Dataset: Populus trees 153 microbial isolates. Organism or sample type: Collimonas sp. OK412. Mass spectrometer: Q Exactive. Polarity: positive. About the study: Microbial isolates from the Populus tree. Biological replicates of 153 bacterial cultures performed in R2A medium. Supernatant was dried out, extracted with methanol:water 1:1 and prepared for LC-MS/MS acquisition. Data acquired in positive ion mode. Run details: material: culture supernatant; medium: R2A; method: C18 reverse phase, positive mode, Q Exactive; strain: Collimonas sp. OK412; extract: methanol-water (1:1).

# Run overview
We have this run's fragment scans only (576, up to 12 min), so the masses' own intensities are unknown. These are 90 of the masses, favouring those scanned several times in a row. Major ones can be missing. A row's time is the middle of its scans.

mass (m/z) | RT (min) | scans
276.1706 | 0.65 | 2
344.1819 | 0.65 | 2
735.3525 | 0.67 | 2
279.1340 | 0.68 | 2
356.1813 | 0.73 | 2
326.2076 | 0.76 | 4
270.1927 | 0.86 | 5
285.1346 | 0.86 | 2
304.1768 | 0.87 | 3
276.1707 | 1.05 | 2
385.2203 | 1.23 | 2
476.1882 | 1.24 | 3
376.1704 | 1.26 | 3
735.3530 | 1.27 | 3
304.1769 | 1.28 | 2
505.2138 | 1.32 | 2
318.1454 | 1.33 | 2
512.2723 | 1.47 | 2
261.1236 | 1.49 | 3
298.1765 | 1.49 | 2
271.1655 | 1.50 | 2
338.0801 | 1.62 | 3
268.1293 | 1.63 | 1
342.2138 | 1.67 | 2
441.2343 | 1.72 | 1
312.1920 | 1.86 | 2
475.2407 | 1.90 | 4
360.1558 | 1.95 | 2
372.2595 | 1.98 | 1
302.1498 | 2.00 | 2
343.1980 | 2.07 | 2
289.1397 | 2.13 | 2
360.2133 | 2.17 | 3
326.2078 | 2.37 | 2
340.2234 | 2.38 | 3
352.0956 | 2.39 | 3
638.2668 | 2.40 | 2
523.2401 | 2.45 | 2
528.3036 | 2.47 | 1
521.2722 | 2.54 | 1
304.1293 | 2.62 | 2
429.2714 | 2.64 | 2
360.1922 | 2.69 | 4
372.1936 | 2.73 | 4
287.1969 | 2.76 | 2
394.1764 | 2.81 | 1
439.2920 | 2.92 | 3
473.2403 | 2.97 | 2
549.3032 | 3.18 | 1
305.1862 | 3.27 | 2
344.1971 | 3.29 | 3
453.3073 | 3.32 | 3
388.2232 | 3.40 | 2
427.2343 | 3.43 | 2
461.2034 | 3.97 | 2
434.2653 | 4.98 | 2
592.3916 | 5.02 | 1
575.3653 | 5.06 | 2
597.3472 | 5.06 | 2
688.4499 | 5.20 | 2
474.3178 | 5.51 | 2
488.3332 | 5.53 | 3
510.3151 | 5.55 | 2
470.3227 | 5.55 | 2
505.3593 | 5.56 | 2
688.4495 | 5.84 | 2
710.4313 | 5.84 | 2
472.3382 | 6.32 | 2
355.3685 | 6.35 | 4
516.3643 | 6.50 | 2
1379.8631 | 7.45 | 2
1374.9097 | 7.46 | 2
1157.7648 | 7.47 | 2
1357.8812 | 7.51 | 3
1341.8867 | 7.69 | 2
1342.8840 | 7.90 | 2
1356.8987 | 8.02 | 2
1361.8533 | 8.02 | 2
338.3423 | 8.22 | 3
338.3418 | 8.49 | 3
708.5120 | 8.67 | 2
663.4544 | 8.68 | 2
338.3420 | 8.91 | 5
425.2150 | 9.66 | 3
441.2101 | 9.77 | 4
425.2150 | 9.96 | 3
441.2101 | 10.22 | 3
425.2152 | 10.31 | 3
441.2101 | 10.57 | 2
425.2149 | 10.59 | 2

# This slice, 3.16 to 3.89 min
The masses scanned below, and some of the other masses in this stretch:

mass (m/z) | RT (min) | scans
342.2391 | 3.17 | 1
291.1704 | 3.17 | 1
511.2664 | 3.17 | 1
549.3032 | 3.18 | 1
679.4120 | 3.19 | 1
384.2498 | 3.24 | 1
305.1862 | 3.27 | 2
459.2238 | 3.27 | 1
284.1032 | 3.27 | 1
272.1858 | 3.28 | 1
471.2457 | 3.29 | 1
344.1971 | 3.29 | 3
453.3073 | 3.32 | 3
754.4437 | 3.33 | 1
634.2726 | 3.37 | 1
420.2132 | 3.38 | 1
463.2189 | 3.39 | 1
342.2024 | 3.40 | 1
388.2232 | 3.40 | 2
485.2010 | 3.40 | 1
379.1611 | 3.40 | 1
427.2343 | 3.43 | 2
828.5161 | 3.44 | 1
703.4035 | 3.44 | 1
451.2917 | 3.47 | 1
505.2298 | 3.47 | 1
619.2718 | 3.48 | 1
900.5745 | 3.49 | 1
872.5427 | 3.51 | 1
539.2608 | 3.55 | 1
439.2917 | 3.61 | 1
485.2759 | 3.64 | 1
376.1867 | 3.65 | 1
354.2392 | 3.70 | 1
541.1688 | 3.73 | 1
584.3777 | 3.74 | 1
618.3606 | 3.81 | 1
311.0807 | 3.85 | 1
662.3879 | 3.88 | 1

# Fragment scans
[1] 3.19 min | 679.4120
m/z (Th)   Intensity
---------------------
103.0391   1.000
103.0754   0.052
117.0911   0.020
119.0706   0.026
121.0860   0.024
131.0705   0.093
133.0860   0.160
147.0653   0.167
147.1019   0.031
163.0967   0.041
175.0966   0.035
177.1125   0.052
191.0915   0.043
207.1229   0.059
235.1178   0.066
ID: Best ion formula, uncertain: C30H63O16+. (p = 0.66).
Peak formulas, by exact mass: 235.1178: C10H19O6+; 207.1229: C9H19O5+; 191.0915: C8H15O5+; 177.1125: C8H17O4+; 163.0967: C7H15O4+; 147.0653: C6H11O4+; 133.0860: C6H13O3+; 131.0705: C6H11O3+; 103.0754: C5H11O2+; 103.0391: C4H7O3+
Candidates for C30H62O16 [M+H]+, with the chance of each: HO-PEG15-OH, OCCOCCOCCOCCOCCOCCOCCOCCOCCOCCOCCOCCOCCOCCOCCO 11%; other 89%

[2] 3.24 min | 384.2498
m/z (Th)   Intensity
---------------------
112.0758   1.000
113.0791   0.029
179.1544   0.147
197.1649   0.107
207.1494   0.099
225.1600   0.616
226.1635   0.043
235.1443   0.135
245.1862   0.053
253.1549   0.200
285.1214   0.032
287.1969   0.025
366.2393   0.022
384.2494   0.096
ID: Ion C19H34N3O5+, likely [M+H]+ of C19H33N3O5; structure open. (p = 0.99).
Peak formulas, by exact mass: 384.2494: C19H34N3O5+ precursor; 253.1549: C13H21N2O3+; 245.1862: C12H25N2O3+; 235.1443: C13H19N2O2+; 225.1600: C12H21N2O2+; 207.1494: C12H19N2O+; 197.1649: C11H21N2O+; 179.1544: C11H19N2+; 112.0758: C6H10NO+

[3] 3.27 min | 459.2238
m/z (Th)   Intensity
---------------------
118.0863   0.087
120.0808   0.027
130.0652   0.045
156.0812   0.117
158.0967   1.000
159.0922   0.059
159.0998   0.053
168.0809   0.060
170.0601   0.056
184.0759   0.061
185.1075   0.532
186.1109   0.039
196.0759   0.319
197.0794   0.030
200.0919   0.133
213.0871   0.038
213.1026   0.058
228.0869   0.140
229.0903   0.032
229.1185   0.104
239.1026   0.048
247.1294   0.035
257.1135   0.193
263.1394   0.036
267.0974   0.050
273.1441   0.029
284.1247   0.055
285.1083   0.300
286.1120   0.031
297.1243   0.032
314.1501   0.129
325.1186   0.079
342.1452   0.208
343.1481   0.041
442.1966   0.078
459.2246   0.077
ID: Ion C23H31N4O6+, likely [M+H]+ of C23H30N4O6; structure open. (p = 0.99).
Peak formulas, by exact mass: 459.2246: C23H31N4O6+ precursor; 442.1966: C23H28N3O6+ loss of NH3; 342.1452: C18H20N3O4+; 325.1186: C18H17N2O4+; 314.1501: C17H20N3O3+; 285.1083: C12H17N2O6+; 284.1247: C12H18N3O5+; 267.0974: C12H15N2O5+; 257.1135: C11H17N2O5+; 239.1026: C11H15N2O4+; 229.1185: C10H17N2O4+; 228.0869: C10H14NO5+; 213.1026: C13H13N2O+; 200.0919: C9H14NO4+; 196.0759: C13H10NO+; 185.1075: C12H13N2+; 184.0759: C12H10NO+; 170.0601: C11H8NO+; 168.0809: C12H10N+; 159.0922: C10H11N2+; 158.0967: C11H12N+; 156.0812: C11H10N+; 130.0652: C9H8N+; 118.0863: C5H12NO2+

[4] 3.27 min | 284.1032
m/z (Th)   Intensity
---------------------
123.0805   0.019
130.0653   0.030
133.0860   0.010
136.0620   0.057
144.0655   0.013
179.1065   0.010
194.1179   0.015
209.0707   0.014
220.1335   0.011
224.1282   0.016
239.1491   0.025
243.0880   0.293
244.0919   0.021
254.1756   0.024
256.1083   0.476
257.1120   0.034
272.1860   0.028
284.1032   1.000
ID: Best ion formula, uncertain: C15H14N3O3+. (p = 0.60).
Peak formulas, by exact mass: 284.1032: C15H14N3O3+ precursor; 256.1083: C14H14N3O2+ loss of CO; 130.0653: C9H8N+

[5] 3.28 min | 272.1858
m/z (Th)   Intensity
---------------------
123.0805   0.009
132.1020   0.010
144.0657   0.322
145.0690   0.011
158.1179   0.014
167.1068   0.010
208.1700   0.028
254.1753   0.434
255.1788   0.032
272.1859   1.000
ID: Ion C14H26NO4+, likely [M+H]+ of C14H25NO4; structure open. (p = 0.74).
Peak formulas, by exact mass: 272.1859: C14H26NO4+ precursor; 254.1753: C14H24NO3+ loss of H2O; 208.1700: C13H22NO+ loss of CH2O2 + H2O; 144.0657: C6H10NO3+

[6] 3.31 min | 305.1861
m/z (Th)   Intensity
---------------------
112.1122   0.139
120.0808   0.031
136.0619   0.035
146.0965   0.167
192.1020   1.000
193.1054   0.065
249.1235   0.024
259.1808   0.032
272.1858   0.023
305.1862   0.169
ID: Ion C17H25N2O3+, likely [M+H]+ of C17H24N2O3; structure open. (p = 0.77). Likely class: Carboxylic acids and derivatives.
Peak formulas, by exact mass: 305.1862: C17H25N2O3+ precursor; 192.1020: C11H14NO2+; 146.0965: C10H12N+; 112.1122: C7H14N+

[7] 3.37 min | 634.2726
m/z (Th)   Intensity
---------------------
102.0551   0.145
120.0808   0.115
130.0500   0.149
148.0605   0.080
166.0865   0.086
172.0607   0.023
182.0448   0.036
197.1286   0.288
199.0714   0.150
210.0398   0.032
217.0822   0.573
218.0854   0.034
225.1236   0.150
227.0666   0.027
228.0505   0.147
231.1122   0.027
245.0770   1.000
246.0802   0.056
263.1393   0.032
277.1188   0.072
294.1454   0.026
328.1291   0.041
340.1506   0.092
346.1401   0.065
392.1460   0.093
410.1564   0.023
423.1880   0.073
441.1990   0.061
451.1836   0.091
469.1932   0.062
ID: Ion C29H40N5O11+, likely [M+H]+ of C29H39N5O11; structure open. (p = 0.99). Likely class: Polypeptides.
Peak formulas, by exact mass: 469.1932: C20H29N4O9+; 451.1836: C20H27N4O8+; 441.1990: C19H29N4O8+; 392.1460: C18H22N3O7+; 346.1401: C17H20N3O5+; 340.1506: C15H22N3O6+; 328.1291: C17H18N3O4+; 277.1188: C14H17N2O4+; 245.0770: C9H13N2O6+; 228.0505: C9H10NO6+; 225.1236: C11H17N2O3+; 217.0822: C8H13N2O5+; 199.0714: C8H11N2O4+; 197.1286: C10H17N2O2+; 166.0865: C9H12NO2+; 148.0605: C5H10NO4+; 130.0500: C5H8NO3+; 120.0808: C8H10N+; 102.0551: C4H8NO2+

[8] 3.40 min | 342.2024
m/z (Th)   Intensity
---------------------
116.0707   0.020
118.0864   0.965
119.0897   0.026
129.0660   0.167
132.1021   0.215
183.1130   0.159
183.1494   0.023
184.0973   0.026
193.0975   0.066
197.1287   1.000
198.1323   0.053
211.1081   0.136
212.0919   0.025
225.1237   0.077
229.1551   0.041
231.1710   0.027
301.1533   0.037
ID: Best ion formula, uncertain: C16H28N3O5+. (p = 0.85).
Peak formulas, by exact mass: 229.1551: C11H21N2O3+; 225.1237: C11H17N2O3+; 211.1081: C10H15N2O3+; 197.1287: C10H17N2O2+; 193.0975: C10H13N2O2+; 183.1130: C9H15N2O2+; 132.1021: C6H14NO2+; 129.0660: C5H9N2O2+; 118.0864: C5H12NO2+

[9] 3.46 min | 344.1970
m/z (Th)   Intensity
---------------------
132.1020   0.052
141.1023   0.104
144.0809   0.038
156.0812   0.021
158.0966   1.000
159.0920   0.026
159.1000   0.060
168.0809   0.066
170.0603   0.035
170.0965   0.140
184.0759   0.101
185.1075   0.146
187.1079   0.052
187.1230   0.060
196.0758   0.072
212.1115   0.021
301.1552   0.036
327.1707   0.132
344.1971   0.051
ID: Ion C19H26N3O3+, likely [M+H]+ of C19H25N3O3; structure open. (p = 1.00).
Peak formulas, by exact mass: 344.1971: C19H26N3O3+ precursor; 327.1707: C19H23N2O3+ loss of NH3; 196.0758: C13H10NO+; 187.1230: C12H15N2+; 187.1079: C8H15N2O3+; 185.1075: C12H13N2+; 184.0759: C12H10NO+; 170.0965: C12H12N+; 168.0809: C12H10N+; 158.0966: C11H12N+; 141.1023: C7H13N2O+; 132.1020: C6H14NO2+
Candidates for C19H25N3O3 [M+H]+, with the chance of each: CCC(C)C(NC(=O)C1Cc2c([nH]c3ccccc23)C(C)N1)C(=O)O (in silico) 11%; CC(C)CC(NC(=O)C1Cc2c([nH]c3ccccc23)C(C)N1)C(=O)O (in silico) 3%; other 86%

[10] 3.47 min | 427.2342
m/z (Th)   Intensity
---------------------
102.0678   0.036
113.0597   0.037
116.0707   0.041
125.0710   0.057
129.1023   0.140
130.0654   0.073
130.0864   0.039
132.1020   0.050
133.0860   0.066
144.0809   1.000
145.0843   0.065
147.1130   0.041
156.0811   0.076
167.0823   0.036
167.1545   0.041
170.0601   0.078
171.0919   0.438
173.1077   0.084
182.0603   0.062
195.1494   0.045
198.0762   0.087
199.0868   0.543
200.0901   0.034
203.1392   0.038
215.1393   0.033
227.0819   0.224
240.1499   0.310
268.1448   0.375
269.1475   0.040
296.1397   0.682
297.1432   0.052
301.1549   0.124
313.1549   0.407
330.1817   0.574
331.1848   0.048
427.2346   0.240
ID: Ion C23H31N4O4+, likely [M+H]+ of C23H30N4O4; structure open. (p = 0.98).
Peak formulas, by exact mass: 427.2346: C23H31N4O4+ precursor; 330.1817: C18H24N3O3+ loss of C5H7NO; 313.1549: C18H21N2O3+; 301.1549: C17H21N2O3+; 296.1397: C17H18N3O2+; 268.1448: C16H18N3O+; 240.1499: C15H18N3+; 227.0819: C13H11N2O2+; 199.0868: C12H11N2O+; 198.0762: C9H12NO4+; 195.1494: C11H19N2O+; 182.0603: C12H8NO+; 173.1077: C11H13N2+; 171.0919: C11H11N2+; 170.0601: C11H8NO+; 167.1545: C10H19N2+; 156.0811: C11H10N+; 147.1130: C6H15N2O2+; 144.0809: C10H10N+; 132.1020: C6H14NO2+; 130.0654: C9H8N+; 129.1023: C6H13N2O+; 125.0710: C6H9N2O+; 116.0707: C5H10NO2+

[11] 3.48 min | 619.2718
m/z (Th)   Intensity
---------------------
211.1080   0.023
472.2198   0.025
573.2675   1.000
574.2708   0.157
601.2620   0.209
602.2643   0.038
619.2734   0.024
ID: Precursor loses H2O to 601.2620, CH2O2 to 573.2675. No formula scored well. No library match.

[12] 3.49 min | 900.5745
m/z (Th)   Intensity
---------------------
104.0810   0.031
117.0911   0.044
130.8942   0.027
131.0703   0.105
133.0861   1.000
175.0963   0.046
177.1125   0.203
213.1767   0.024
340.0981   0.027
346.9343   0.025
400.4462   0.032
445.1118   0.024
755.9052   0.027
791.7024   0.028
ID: Low-mass fragments fit 133.0861 C6H13O3+, 131.0703 C6H11O3+. No formula scored well. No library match.

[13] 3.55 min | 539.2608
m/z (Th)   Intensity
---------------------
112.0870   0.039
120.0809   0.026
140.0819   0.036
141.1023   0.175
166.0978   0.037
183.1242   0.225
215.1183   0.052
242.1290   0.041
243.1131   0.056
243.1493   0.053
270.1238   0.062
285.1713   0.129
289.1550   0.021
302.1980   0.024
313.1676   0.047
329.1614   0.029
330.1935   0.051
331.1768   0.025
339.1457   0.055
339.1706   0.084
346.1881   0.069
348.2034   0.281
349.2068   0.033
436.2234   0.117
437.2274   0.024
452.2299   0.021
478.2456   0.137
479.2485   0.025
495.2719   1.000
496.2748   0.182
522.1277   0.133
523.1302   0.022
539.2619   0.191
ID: Ion C27H35N6O6+, likely [M+H]+ of C27H34N6O6; structure open. (p = 0.95).
Peak formulas, by exact mass: 539.2619: C27H35N6O6+ precursor; 495.2719: C26H35N6O4+ loss of CO2; 478.2456: C26H32N5O4+ loss of CH3NO2; 436.2234: C25H30N3O4+; 348.2034: C17H26N5O3+; 346.1881: C17H24N5O3+; 339.1706: C20H23N2O3+; 339.1457: C18H19N4O3+; 330.1935: C17H24N5O2+; 285.1713: C16H21N4O+; 270.1238: C15H16N3O2+; 243.1493: C15H19N2O+; 243.1131: C14H15N2O2+; 242.1290: C14H16N3O+; 215.1183: C13H15N2O+; 183.1242: C8H15N4O+; 141.1023: C7H13N2O+

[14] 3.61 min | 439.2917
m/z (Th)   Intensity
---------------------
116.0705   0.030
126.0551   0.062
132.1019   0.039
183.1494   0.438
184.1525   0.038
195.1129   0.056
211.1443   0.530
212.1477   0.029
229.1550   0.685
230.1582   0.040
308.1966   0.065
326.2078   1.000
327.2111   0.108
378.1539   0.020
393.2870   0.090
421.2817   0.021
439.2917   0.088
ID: Ion C22H39N4O5+, likely [M+H]+ of C22H38N4O5; structure open. (p = 0.99).
Peak formulas, by exact mass: 439.2917: C22H39N4O5+ precursor; 393.2870: C21H37N4O3+ loss of CH2O2; 326.2078: C16H28N3O4+; 308.1966: C16H26N3O3+; 229.1550: C11H21N2O3+; 211.1443: C11H19N2O2+; 195.1129: C10H15N2O2+; 183.1494: C10H19N2O+; 126.0551: C6H8NO2+
Candidates for C22H38N4O5 [M+H]+, with the chance of each: CC(C)CC(N)C(=O)N1CCCC1C(=O)N1CCCC1C(=O)NC(CC(C)C)C(=O)O 9%; CCC(C)C(N)C(=O)N1CCCC1C(=O)N1CCCC1C(=O)NC(CC(C)C)C(=O)O (in silico) 7%; CCC(C)C(NC(=O)C1CCCN1C(=O)C1CCCN1C(=O)C(N)CC(C)C)C(=O)O (in silico) 4%; CCC(C)C(N)C(=O)N1CCCC1C(=O)N1CCCC1C(=O)NC(C(=O)O)C(C)CC (in silico) 4%; other 76%

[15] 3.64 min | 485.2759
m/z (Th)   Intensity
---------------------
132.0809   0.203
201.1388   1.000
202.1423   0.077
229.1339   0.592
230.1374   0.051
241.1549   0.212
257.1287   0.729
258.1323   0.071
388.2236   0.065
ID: Ion C26H37N4O5+, likely [M+H]+ of C26H36N4O5; structure open. (p = 0.95). Likely class: Carboxylic acids and derivatives.
Peak formulas, by exact mass: 388.2236: C21H30N3O4+ loss of C5H7NO; 257.1287: C15H17N2O2+; 241.1549: C12H21N2O3+; 229.1339: C14H17N2O+; 201.1388: C13H17N2+; 132.0809: C9H10N+

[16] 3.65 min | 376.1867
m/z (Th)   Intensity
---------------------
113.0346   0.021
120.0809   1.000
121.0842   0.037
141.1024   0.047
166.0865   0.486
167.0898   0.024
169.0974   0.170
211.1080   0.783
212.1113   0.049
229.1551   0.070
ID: Composition C19H26N3O5+; not identified further. (p = 1.00).
Peak formulas, by exact mass: 229.1551: C11H21N2O3+; 211.1080: C10H15N2O3+; 169.0974: C8H13N2O2+; 166.0865: C9H12NO2+; 141.1024: C7H13N2O+; 120.0809: C8H10N+

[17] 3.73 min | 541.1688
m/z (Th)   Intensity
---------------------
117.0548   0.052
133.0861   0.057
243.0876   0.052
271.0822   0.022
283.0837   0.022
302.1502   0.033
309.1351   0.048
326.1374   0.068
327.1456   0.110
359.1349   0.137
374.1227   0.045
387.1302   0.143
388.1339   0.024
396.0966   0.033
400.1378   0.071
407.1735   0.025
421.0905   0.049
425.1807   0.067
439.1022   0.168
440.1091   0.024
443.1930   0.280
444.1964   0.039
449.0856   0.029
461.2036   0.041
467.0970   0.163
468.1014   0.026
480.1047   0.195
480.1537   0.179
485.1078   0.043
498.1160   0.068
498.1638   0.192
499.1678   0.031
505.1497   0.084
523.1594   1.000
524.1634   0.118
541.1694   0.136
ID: Best ion formula, uncertain: C26H30NaO11+. (p = 0.58).
Peak formulas, by exact mass: 541.1694: C26H30NaO11+ precursor; 523.1594: C26H28NaO10+ loss of H2O; 485.1078: C22H22NaO11+ loss of C4H8; 467.0970: C22H20NaO10+ loss of C4H10O; 439.1022: C23H19O9+; 421.0905: C21H18NaO8+; 387.1302: C17H23O10+; 359.1349: C16H23O9+; 133.0861: C6H13O3+; 117.0548: C5H9O3+

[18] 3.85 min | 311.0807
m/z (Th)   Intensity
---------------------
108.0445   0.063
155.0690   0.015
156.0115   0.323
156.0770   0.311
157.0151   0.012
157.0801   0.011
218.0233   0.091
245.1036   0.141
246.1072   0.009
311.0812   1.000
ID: Sulfadimethoxine, C12H14N4O4S, [M+H]+, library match (level 2). SMILES COc1cc(NS(=O)(=O)c2ccc(N)cc2)nc(OC)n1.
Peak formulas, by exact mass: 311.0812: C12H15N4O4S+ precursor; 245.1036: C12H13N4O2+ loss of H2O2S; 218.0233: C6H8N3O4S+ from *S(=O)(=O)Nc1cc(OC)nc(OC)n1; 156.0770: C6H10N3O2+ from *Nc1cc(OC)nc(OC)n1; 156.0115: C6H6NO2S+ from *S(=O)(=O)c1ccc(N)cc1; 108.0445: C6H6NO+

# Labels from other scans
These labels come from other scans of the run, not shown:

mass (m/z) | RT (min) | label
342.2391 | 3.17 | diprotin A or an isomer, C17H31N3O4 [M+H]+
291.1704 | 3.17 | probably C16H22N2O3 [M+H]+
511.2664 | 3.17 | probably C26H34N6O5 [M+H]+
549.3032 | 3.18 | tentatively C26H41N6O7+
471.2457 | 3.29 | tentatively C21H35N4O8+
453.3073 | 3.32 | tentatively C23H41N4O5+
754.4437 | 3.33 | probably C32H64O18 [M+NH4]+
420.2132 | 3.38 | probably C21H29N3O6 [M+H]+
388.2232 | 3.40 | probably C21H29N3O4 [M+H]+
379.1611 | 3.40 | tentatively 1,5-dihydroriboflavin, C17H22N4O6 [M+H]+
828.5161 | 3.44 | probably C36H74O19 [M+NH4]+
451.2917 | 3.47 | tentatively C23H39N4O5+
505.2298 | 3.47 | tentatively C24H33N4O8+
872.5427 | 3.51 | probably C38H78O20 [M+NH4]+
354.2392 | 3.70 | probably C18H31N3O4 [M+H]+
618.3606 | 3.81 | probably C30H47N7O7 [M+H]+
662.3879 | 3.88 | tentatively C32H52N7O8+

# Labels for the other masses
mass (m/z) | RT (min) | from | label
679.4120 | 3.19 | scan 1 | tentatively C30H63O16+
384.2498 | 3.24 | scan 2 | probably C19H33N3O5 [M+H]+
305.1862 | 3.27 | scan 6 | probably C17H24N2O3 [M+H]+
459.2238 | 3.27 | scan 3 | probably C23H30N4O6 [M+H]+
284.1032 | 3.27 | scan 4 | tentatively C15H14N3O3+
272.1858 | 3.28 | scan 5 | probably C14H25NO4 [M+H]+
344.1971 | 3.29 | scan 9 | probably C19H25N3O3 [M+H]+
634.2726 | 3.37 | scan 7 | probably C29H39N5O11 [M+H]+
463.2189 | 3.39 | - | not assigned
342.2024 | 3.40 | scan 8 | tentatively C16H28N3O5+
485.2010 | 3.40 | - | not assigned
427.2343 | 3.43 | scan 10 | probably C23H30N4O4 [M+H]+
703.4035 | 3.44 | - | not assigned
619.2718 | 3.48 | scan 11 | not assigned
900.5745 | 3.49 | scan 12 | not assigned
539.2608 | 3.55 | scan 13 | probably C27H34N6O6 [M+H]+
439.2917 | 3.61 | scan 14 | probably C22H38N4O5 [M+H]+
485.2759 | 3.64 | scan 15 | probably C26H36N4O5 [M+H]+
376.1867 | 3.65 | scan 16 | C19H26N3O5+
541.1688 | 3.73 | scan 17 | tentatively C26H30NaO11+
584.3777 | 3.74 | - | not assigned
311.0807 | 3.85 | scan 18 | putatively Sulfadimethoxine, C12H14N4O4S [M+H]+, often an added standard